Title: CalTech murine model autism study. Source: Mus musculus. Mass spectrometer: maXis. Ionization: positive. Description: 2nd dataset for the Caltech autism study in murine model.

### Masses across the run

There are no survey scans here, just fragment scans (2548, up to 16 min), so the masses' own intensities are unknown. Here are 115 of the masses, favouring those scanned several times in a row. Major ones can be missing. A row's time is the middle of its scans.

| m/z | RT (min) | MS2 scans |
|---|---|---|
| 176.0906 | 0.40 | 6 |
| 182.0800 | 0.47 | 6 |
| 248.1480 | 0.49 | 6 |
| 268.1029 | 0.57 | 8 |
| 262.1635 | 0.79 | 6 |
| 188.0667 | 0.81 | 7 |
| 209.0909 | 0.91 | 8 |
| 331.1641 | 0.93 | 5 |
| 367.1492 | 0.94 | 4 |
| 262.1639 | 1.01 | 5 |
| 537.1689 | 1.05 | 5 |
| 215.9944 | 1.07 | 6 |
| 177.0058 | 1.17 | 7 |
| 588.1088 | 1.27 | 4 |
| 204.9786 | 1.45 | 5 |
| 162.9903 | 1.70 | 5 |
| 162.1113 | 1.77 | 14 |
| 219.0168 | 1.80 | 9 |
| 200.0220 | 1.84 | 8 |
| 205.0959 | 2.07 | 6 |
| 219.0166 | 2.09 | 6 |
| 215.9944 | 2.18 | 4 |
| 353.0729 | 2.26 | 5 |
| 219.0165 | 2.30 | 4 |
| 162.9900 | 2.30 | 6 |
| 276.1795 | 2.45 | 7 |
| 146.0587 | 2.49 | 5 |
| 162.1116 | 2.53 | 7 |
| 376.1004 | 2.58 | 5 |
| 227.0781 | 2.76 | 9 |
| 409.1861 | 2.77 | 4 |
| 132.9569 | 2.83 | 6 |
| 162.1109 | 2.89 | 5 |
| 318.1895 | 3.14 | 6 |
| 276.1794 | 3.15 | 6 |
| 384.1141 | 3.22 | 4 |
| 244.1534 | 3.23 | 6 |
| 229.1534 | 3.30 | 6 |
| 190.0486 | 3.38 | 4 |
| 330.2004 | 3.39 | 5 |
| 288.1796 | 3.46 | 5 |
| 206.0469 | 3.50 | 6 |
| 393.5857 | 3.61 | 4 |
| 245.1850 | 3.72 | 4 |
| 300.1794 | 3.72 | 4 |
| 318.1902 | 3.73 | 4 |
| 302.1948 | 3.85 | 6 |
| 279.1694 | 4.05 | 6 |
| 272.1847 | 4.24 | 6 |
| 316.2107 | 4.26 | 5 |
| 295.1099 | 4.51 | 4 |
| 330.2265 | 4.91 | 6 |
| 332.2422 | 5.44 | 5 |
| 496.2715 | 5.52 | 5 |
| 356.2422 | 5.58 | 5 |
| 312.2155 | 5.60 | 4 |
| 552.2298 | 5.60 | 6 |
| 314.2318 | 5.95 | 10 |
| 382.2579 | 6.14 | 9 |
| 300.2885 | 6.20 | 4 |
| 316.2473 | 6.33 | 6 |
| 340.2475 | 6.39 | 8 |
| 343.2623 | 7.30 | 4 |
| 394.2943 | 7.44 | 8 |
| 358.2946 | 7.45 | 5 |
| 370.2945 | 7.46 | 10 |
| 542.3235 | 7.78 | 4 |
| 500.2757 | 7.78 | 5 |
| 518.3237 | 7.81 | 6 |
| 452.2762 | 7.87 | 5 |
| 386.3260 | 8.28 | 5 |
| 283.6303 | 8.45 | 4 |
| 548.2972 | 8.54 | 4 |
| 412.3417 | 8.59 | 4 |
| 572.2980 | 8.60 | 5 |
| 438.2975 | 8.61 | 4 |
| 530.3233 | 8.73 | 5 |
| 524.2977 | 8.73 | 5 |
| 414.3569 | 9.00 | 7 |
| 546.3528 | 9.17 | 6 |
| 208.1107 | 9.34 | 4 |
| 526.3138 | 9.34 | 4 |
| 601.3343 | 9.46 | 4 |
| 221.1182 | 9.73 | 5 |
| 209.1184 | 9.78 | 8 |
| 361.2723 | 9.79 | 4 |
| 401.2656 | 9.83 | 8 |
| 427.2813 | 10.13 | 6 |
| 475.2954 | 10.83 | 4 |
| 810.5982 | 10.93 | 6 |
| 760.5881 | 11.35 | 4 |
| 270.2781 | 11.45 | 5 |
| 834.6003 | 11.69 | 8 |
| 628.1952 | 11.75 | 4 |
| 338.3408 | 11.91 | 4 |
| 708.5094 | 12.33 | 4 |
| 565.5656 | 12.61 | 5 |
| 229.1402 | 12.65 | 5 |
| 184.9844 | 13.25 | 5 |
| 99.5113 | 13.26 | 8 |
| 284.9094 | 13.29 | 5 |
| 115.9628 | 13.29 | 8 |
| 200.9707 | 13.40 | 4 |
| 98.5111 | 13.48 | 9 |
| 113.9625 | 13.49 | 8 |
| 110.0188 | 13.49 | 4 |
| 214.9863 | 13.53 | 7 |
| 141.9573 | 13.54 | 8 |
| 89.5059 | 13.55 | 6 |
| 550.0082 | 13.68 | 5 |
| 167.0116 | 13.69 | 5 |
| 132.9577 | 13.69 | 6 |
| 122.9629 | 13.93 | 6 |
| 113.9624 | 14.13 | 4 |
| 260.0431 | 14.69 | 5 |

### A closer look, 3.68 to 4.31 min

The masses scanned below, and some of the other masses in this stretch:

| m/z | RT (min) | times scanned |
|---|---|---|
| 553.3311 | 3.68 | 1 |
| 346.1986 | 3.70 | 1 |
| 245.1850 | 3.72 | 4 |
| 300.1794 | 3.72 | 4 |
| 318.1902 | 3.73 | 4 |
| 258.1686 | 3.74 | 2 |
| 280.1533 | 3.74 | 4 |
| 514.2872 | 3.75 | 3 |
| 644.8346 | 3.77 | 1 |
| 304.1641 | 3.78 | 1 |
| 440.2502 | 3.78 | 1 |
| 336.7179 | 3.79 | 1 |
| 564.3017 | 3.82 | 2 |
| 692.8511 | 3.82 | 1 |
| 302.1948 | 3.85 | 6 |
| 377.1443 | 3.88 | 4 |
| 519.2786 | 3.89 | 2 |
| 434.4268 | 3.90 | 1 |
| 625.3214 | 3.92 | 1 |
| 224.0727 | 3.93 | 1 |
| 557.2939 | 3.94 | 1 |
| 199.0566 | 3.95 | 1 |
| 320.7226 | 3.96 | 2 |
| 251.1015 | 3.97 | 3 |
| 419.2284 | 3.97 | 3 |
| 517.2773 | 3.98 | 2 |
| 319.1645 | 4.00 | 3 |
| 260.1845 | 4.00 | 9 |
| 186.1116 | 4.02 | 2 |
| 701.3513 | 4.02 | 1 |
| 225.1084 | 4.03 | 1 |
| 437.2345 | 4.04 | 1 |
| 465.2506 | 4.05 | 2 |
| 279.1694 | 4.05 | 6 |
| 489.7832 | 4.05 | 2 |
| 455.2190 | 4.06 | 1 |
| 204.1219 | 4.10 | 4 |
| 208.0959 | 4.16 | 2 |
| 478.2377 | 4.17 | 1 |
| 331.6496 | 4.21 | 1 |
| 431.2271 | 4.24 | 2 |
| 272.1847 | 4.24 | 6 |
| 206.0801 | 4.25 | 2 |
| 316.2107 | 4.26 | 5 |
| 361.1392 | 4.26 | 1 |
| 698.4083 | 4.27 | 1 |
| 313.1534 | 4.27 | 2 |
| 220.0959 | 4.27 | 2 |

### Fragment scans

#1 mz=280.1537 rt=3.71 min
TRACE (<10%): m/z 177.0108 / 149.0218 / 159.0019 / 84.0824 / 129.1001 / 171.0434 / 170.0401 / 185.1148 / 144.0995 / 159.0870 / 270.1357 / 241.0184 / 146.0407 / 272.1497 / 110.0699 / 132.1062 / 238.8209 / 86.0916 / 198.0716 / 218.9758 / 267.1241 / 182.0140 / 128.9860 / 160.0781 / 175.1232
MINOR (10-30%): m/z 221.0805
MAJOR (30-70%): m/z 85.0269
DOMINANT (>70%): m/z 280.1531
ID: The ion is C15H22NO4+. Estimated probability 0.99.
Peak formulas, by exact mass: 280.1531 = C15H22NO4+ precursor; 221.0805 = C12H13O4+ loss of C3H9N; 185.1148 = C10H17O3+ loss of C5H5NO; 149.0218 = C8H5O3+ loss of C7H17NO; 85.0269 = C4H5O2+ loss of C11H17NO2

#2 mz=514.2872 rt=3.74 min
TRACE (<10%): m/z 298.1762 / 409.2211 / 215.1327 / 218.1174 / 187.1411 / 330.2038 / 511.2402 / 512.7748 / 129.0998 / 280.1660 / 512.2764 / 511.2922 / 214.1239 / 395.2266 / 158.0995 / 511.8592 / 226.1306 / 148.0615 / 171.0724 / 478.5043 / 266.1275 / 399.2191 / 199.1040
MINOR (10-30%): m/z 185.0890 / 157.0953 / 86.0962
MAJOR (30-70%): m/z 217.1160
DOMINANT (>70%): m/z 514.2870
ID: Best ion formula, uncertain: C24H46NNaO7P+. Another ion of the same compound would help confirm this.

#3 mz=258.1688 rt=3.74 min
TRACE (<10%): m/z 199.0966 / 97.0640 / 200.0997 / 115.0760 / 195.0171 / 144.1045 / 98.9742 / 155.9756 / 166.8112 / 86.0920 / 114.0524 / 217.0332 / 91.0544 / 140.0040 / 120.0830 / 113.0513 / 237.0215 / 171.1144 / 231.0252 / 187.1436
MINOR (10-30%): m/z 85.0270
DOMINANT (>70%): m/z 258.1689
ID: The ion is C13H24NO4+. This scan alone may not settle the call. Estimated probability 0.95.
Peak formulas, by exact mass: 258.1689 = C13H24NO4+ precursor; 199.0966 = C10H15O4+ loss of C3H9N; 115.0760 = C6H11O2+ loss of C7H13NO2; 97.0640 = C6H9O+ loss of C7H15NO3; 85.0270 = C4H5O2+ loss of C9H19NO2

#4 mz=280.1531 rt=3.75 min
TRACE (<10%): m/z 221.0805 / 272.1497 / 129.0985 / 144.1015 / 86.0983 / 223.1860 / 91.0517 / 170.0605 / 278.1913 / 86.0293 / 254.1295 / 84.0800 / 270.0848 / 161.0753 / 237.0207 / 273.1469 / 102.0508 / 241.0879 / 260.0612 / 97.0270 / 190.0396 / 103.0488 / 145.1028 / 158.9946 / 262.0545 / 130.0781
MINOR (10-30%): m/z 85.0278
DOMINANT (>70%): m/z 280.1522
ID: The ion is C15H22NO4+. Estimated probability 0.98. Class: Fatty Acyls.
Peak formulas, by exact mass: 280.1522 = C15H22NO4+ precursor; 221.0805 = C12H13O4+ loss of C3H9N; 144.1015 = C7H14NO2+ loss of C8H8O2; 97.0270 = C5H5O2+ loss of C10H17NO2; 85.0278 = C4H5O2+ loss of C11H17NO2; 84.0800 = C5H10N+ loss of C10H12O4

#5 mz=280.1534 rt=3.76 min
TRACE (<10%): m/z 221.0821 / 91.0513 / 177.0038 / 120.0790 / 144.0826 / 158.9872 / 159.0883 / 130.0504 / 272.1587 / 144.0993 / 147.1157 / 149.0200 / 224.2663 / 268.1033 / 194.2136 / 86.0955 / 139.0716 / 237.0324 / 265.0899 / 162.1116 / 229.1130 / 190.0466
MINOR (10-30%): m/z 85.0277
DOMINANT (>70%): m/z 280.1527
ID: The ion is C15H22NO4+. Estimated probability 0.99. Class: Fatty Acyls.
Peak formulas, by exact mass: 280.1527 = C15H22NO4+ precursor; 130.0504 = C5H8NO3+ loss of C10H14O; 120.0790 = C8H10N+ loss of C7H12O4; 85.0277 = C4H5O2+ loss of C11H17NO2

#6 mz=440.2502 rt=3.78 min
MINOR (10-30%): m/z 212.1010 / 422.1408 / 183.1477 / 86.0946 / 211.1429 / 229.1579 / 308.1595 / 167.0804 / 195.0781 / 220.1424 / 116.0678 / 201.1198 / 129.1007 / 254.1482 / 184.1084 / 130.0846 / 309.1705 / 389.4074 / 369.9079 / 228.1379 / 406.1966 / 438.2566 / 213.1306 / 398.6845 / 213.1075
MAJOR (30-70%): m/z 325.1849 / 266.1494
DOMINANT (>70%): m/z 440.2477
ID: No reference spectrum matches. No formula scored well. Low-mass fragments fit 86.0946 C5H12N+. Possible markers: 86.0946 (leucine or isoleucine immonium).

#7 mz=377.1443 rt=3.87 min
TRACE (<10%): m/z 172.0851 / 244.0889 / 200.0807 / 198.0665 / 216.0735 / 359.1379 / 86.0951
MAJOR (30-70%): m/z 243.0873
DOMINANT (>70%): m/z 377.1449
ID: [M+H]+ of C17H20N4O6. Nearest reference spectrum Riboflavin, C(C(O)C(O)C(O)CO)n1c2nc(=O)[nH]c(=O)c-2nc2cc(C)c(C)cc21; the fit is partial, so an isomer is as likely. Class: Organoheterocyclic compounds > Pteridines and derivatives.
Peak formulas, by exact mass: 377.1449 = C17H21N4O6+ precursor; 200.0807 = C11H10N3O+ loss of C6H11NO5; 172.0851 = C10H10N3+

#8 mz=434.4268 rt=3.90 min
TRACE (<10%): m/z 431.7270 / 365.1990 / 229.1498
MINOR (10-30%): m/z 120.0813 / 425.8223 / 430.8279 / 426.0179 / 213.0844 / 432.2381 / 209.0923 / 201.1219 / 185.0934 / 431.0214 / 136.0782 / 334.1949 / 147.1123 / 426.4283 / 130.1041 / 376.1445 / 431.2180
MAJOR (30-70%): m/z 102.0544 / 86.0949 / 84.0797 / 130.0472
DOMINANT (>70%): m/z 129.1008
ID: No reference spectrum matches. No formula scored well. Low-mass fragments fit 102.0544 C4H8NO2+, 86.0949 C5H12N+, 84.0797 C5H10N+. Possible markers: 86.0949 (leucine or isoleucine immonium), 84.0797 (lysine or pipecolate immonium).

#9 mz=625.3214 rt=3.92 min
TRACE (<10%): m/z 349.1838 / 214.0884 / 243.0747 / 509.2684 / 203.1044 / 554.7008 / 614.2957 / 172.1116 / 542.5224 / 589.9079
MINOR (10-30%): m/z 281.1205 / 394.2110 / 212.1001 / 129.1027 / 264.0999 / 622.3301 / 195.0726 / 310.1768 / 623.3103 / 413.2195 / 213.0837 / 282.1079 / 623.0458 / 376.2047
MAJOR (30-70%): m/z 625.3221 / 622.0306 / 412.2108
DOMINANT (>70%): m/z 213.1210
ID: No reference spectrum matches. No formula scored well. Low-mass fragments fit 172.1116 C12H14N+, 129.1027 C6H13N2O+.

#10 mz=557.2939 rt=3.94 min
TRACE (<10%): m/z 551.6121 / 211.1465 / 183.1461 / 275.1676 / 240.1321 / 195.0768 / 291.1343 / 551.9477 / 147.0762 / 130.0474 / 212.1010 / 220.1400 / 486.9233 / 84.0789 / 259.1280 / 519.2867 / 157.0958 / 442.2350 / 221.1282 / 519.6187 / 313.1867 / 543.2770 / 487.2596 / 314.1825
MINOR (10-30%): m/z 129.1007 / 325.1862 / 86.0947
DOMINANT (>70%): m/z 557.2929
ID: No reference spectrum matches. No formula scored well. Low-mass fragments fit 86.0947 C5H12N+, 84.0789 C5H10N+. Possible markers: 86.0947 (leucine or isoleucine immonium), 84.0789 (lysine or pipecolate immonium).

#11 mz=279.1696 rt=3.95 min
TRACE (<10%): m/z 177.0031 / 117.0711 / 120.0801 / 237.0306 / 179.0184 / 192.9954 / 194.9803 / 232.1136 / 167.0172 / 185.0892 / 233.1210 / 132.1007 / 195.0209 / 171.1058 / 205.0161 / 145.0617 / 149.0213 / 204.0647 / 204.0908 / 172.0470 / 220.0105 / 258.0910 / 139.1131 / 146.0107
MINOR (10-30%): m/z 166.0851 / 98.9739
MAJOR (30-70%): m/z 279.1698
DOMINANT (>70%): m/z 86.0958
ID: Likely formula C15H22N2O3 ([M+H]+, ion C15H23N2O3+). Estimated probability 0.93. Class: Carboxylic acids and derivatives.
Chance of each structure for C15H22N2O3 [M+H]+: H-Leu-Phe-OH, CC(C)CC(N)C(=O)NC(Cc1ccccc1)C(=O)O, p=0.08; H-Ile-Phe, CCC(C)C(N)C(=O)NC(Cc1ccccc1)C(=O)O, p=0.05; not listed, p=0.87
Peak formulas, by exact mass: 279.1698 = C15H23N2O3+ precursor; 166.0851 = C9H12NO2+ loss of C6H11NO; 132.1007 = C6H14NO2+ loss of C9H9NO; 120.0801 = C8H10N+ loss of C7H13NO3; 86.0958 = C5H12N+ loss of C10H11NO3

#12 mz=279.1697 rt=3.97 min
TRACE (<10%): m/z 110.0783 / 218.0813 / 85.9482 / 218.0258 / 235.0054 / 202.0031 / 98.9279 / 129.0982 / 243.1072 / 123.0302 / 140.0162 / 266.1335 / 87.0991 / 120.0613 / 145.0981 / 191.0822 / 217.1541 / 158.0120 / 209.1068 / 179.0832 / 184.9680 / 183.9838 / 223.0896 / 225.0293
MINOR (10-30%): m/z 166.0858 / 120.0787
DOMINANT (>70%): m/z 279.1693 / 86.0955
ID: Likely formula C15H22N2O3 ([M+H]+, ion C15H23N2O3+). Estimated probability 0.95. Class: Carboxylic acids and derivatives.
Chance of each structure for C15H22N2O3 [M+H]+: H-Leu-Phe-OH, CC(C)CC(N)C(=O)NC(Cc1ccccc1)C(=O)O, p=0.14; H-Ile-Phe, CCC(C)C(N)C(=O)NC(Cc1ccccc1)C(=O)O, p=0.04; not listed, p=0.82
Peak formulas, by exact mass: 279.1693 = C15H23N2O3+ precursor; 209.1068 = C14H13N2+; 179.0832 = C14H11+; 166.0858 = C9H12NO2+ loss of C6H11NO; 120.0787 = C8H10N+ loss of C7H13NO3; 86.0955 = C5H12N+ loss of C10H11NO3

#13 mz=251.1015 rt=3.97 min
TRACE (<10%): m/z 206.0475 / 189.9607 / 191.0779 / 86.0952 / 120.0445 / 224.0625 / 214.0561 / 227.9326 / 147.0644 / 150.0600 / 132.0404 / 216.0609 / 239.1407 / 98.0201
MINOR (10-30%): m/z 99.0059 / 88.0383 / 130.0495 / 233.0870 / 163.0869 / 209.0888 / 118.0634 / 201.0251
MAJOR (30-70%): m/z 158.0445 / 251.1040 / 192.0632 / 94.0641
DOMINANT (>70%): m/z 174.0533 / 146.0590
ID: [M+H]+ of C12H14N2O4; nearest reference CC(=O)NC(CC(=O)c1ccccc1N)C(=O)O, or a close isomer.
Peak formulas, by exact mass: 251.1040 = C12H15N2O4+ precursor; 192.0632 = C10H10NO3+ loss of C2H5NO; 174.0533 = C10H8NO2+ loss of C2H7NO2; 163.0869 = C9H11N2O+ loss of C3H4O3; 158.0445 = C6H8NO4+ loss of C6H7N; 146.0590 = C9H8NO+ loss of C3H7NO3; 130.0495 = C5H8NO3+ loss of C7H7NO; 120.0445 = C7H6NO+ loss of C5H9NO3; 99.0059 = C4H3O3+ loss of C8H12N2O; 94.0641 = C6H8N+ loss of C6H7NO4; 88.0383 = C3H6NO2+ loss of C9H9NO2

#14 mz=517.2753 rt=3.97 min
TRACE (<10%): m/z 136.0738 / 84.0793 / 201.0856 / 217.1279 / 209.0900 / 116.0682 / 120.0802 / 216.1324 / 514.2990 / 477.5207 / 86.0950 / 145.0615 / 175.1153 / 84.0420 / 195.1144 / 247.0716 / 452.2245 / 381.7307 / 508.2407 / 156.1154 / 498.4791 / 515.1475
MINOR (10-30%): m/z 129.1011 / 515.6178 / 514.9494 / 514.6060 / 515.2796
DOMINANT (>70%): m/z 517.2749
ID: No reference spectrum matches. No formula scored well. Low-mass fragments fit 120.0802 C8H10N+, 86.0950 C5H12N+, 84.0793 C5H10N+. Possible markers: 120.0802 (phenylalanine immonium), 86.0950 (leucine or isoleucine immonium), 84.0793 (lysine or pipecolate immonium).

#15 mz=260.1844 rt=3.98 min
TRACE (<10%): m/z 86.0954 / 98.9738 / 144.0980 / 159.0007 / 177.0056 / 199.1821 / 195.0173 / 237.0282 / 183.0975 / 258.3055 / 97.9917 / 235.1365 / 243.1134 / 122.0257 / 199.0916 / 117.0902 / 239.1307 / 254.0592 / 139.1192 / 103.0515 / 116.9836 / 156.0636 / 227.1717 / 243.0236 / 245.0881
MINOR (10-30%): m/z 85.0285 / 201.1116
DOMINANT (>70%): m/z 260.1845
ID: The ion is C13H26NO4+. Estimated probability 0.97. Class: Fatty Acyls.
Peak formulas, by exact mass: 260.1845 = C13H26NO4+ precursor; 201.1116 = C10H17O4+ loss of C3H9N; 117.0902 = C6H13O2+ loss of C7H13NO2; 86.0954 = C5H12N+ loss of C8H14O4; 85.0285 = C4H5O2+ loss of C9H21NO2

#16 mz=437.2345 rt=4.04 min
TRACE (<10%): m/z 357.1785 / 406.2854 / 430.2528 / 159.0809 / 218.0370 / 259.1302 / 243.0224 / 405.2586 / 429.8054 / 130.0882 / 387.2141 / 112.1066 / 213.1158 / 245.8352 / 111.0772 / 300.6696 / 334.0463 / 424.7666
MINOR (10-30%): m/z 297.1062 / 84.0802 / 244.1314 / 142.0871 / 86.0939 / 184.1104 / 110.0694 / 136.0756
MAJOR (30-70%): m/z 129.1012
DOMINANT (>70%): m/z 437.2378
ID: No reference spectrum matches. No formula scored well. Low-mass fragments fit 136.0756 C8H10NO+, 84.0802 C5H10N+. Possible markers: 136.0756 (tyrosine immonium), 84.0802 (lysine or pipecolate immonium).

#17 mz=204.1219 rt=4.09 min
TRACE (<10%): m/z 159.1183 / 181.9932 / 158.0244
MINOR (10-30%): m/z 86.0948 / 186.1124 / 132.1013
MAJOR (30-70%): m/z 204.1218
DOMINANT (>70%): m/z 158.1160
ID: The ion is C9H18NO4+. Estimated probability 0.92. Class: Carboxylic acids and derivatives.
Peak formulas, by exact mass: 204.1218 = C9H18NO4+ precursor; 186.1124 = C9H16NO3+ loss of H2O; 158.1160 = C8H16NO2+ loss of CH2O2; 132.1013 = C6H14NO2+ loss of C3H4O2; 86.0948 = C5H12N+ loss of C4H6O4

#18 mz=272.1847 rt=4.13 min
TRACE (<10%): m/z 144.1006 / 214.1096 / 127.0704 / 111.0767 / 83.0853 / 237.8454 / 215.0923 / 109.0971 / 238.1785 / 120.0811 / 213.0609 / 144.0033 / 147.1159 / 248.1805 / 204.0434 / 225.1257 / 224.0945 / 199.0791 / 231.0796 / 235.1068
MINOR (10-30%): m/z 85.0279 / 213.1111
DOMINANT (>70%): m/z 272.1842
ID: [M+H]+ of CAR 7:1, C14H25NO4 (rule-based lipid annotation).
Peak formulas, by exact mass: 272.1842 = C14H26NO4+ precursor; 213.1111 = C11H17O4+ loss of C3H9N; 144.1006 = C7H14NO2+ loss of C7H12O2; 85.0279 = C4H5O2+ loss of C10H21NO2; 83.0853 = C6H11+ loss of C8H15NO4

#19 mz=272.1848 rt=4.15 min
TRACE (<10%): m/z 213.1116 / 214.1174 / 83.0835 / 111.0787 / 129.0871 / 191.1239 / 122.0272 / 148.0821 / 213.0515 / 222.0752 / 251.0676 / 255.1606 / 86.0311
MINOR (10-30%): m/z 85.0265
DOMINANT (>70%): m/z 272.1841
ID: The ion is C14H26NO4+. Estimated probability 1.00. Class: Fatty Acyls.
Peak formulas, by exact mass: 272.1841 = C14H26NO4+ precursor; 213.1116 = C11H17O4+ loss of C3H9N; 111.0787 = C7H11O+ loss of C7H15NO3; 85.0265 = C4H5O2+ loss of C10H21NO2

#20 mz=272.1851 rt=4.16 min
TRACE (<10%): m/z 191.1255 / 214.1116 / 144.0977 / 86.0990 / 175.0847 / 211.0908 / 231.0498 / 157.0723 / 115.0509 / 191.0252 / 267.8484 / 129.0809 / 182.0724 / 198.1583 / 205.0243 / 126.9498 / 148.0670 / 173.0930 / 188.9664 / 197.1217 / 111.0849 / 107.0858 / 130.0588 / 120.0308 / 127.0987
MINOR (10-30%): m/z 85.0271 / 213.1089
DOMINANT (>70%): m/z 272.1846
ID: The ion is C14H26NO4+. Estimated probability 0.92.
Peak formulas, by exact mass: 272.1846 = C14H26NO4+ precursor; 213.1089 = C11H17O4+ loss of C3H9N; 191.1255 = C9H19O4+ loss of C5H7N; 107.0858 = C8H11+ loss of C6H15NO4; 85.0271 = C4H5O2+ loss of C10H21NO2

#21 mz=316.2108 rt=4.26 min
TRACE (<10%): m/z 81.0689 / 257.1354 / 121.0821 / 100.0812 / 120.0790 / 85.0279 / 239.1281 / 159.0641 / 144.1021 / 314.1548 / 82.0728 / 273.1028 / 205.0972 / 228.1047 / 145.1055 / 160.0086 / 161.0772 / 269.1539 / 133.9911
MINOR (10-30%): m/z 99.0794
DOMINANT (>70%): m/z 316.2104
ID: The ion is C16H30NO5+. Estimated probability 0.99.
Peak formulas, by exact mass: 316.2104 = C16H30NO5+ precursor; 257.1354 = C13H21O5+ loss of C3H9N; 239.1281 = C13H19O4+; 159.0641 = C7H11O4+ loss of C9H19NO; 144.1021 = C7H14NO2+ loss of C9H16O3; 120.0790 = C8H10N+; 99.0794 = C6H11O+; 85.0279 = C4H5O2+; 81.0689 = C6H9+

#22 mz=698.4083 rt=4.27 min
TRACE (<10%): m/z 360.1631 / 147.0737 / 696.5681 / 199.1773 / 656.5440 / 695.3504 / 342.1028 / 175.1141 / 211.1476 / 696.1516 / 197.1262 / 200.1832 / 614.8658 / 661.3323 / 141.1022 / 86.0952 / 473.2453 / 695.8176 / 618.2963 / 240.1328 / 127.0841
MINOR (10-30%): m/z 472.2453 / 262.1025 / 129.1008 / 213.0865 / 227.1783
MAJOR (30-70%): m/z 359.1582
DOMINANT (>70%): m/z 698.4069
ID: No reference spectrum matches. No formula scored well. Low-mass fragments fit 141.1022 C7H13N2O+, 86.0952 C5H12N+.

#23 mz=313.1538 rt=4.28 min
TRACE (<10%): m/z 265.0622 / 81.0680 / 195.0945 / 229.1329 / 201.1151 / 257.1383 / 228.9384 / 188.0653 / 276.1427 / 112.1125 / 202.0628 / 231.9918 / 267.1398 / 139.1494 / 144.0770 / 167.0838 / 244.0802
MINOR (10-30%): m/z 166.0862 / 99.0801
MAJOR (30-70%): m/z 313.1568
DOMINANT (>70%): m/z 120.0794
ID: Phe-Phe, NC(Cc1ccccc1)C(=O)NC(Cc1ccccc1)C(=O)O or a close isomer (C18H20N2O3, [M+H]+). Estimated probability 1.00. Class: Carboxylic acids and derivatives.
Peak formulas, by exact mass: 229.1329 = C14H17N2O+ loss of C4H4O2; 166.0862 = C9H12NO2+ loss of C9H9NO; 120.0794 = C8H10N+ loss of C10H11NO3; 99.0801 = C6H11O+; 81.0680 = C6H9+

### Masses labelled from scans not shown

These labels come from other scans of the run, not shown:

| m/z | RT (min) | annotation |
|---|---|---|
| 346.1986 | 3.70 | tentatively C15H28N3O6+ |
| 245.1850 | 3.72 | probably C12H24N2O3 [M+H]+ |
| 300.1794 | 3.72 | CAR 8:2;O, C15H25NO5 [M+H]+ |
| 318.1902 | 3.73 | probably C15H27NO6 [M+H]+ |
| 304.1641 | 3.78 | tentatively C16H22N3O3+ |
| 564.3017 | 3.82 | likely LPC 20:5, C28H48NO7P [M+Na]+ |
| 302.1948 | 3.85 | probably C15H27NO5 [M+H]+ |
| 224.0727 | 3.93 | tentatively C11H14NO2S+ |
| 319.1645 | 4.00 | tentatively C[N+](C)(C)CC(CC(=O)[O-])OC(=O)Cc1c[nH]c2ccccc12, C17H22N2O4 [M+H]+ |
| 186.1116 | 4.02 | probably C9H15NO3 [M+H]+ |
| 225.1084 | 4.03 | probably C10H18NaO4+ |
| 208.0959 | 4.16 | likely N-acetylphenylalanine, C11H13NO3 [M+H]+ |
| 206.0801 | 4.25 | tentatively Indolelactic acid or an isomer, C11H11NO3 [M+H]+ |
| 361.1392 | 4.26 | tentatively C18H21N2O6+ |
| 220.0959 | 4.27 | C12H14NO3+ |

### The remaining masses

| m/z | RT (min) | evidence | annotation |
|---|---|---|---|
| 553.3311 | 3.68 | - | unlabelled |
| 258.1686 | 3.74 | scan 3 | probably C13H24NO4+ |
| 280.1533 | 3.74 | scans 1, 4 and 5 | C15H22NO4+ |
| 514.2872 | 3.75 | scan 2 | tentatively C24H46NNaO7P+ |
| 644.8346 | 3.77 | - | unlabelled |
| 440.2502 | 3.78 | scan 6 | unlabelled |
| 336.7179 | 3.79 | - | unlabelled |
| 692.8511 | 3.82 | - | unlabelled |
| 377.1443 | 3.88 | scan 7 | tentatively Riboflavin or an isomer, C17H20N4O6 [M+H]+ |
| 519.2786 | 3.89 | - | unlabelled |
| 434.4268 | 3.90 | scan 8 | unlabelled |
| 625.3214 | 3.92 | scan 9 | unlabelled |
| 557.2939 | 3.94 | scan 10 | unlabelled |
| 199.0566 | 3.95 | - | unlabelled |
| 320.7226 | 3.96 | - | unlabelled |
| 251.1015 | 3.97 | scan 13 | tentatively CC(=O)NC(CC(=O)c1ccccc1N)C(=O)O or an isomer, C12H14N2O4 [M+H]+ |
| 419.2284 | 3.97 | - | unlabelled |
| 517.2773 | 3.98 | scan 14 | unlabelled |
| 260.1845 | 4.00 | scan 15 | C13H26NO4+ |
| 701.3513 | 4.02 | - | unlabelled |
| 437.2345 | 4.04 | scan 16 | unlabelled |
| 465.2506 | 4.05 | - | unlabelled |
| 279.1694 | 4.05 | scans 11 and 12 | probably C15H22N2O3 [M+H]+ |
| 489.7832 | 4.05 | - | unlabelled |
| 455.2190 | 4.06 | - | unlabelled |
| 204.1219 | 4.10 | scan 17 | C9H18NO4+ |
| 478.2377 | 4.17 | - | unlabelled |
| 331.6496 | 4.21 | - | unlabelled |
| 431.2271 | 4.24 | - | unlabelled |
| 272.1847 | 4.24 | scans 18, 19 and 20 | CAR 7:1, C14H25NO4 [M+H]+ |
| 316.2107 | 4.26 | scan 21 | C16H30NO5+ |
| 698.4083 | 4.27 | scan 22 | unlabelled |
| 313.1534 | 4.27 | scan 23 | Phe-Phe or an isomer, C18H20N2O3 [M+H]+ |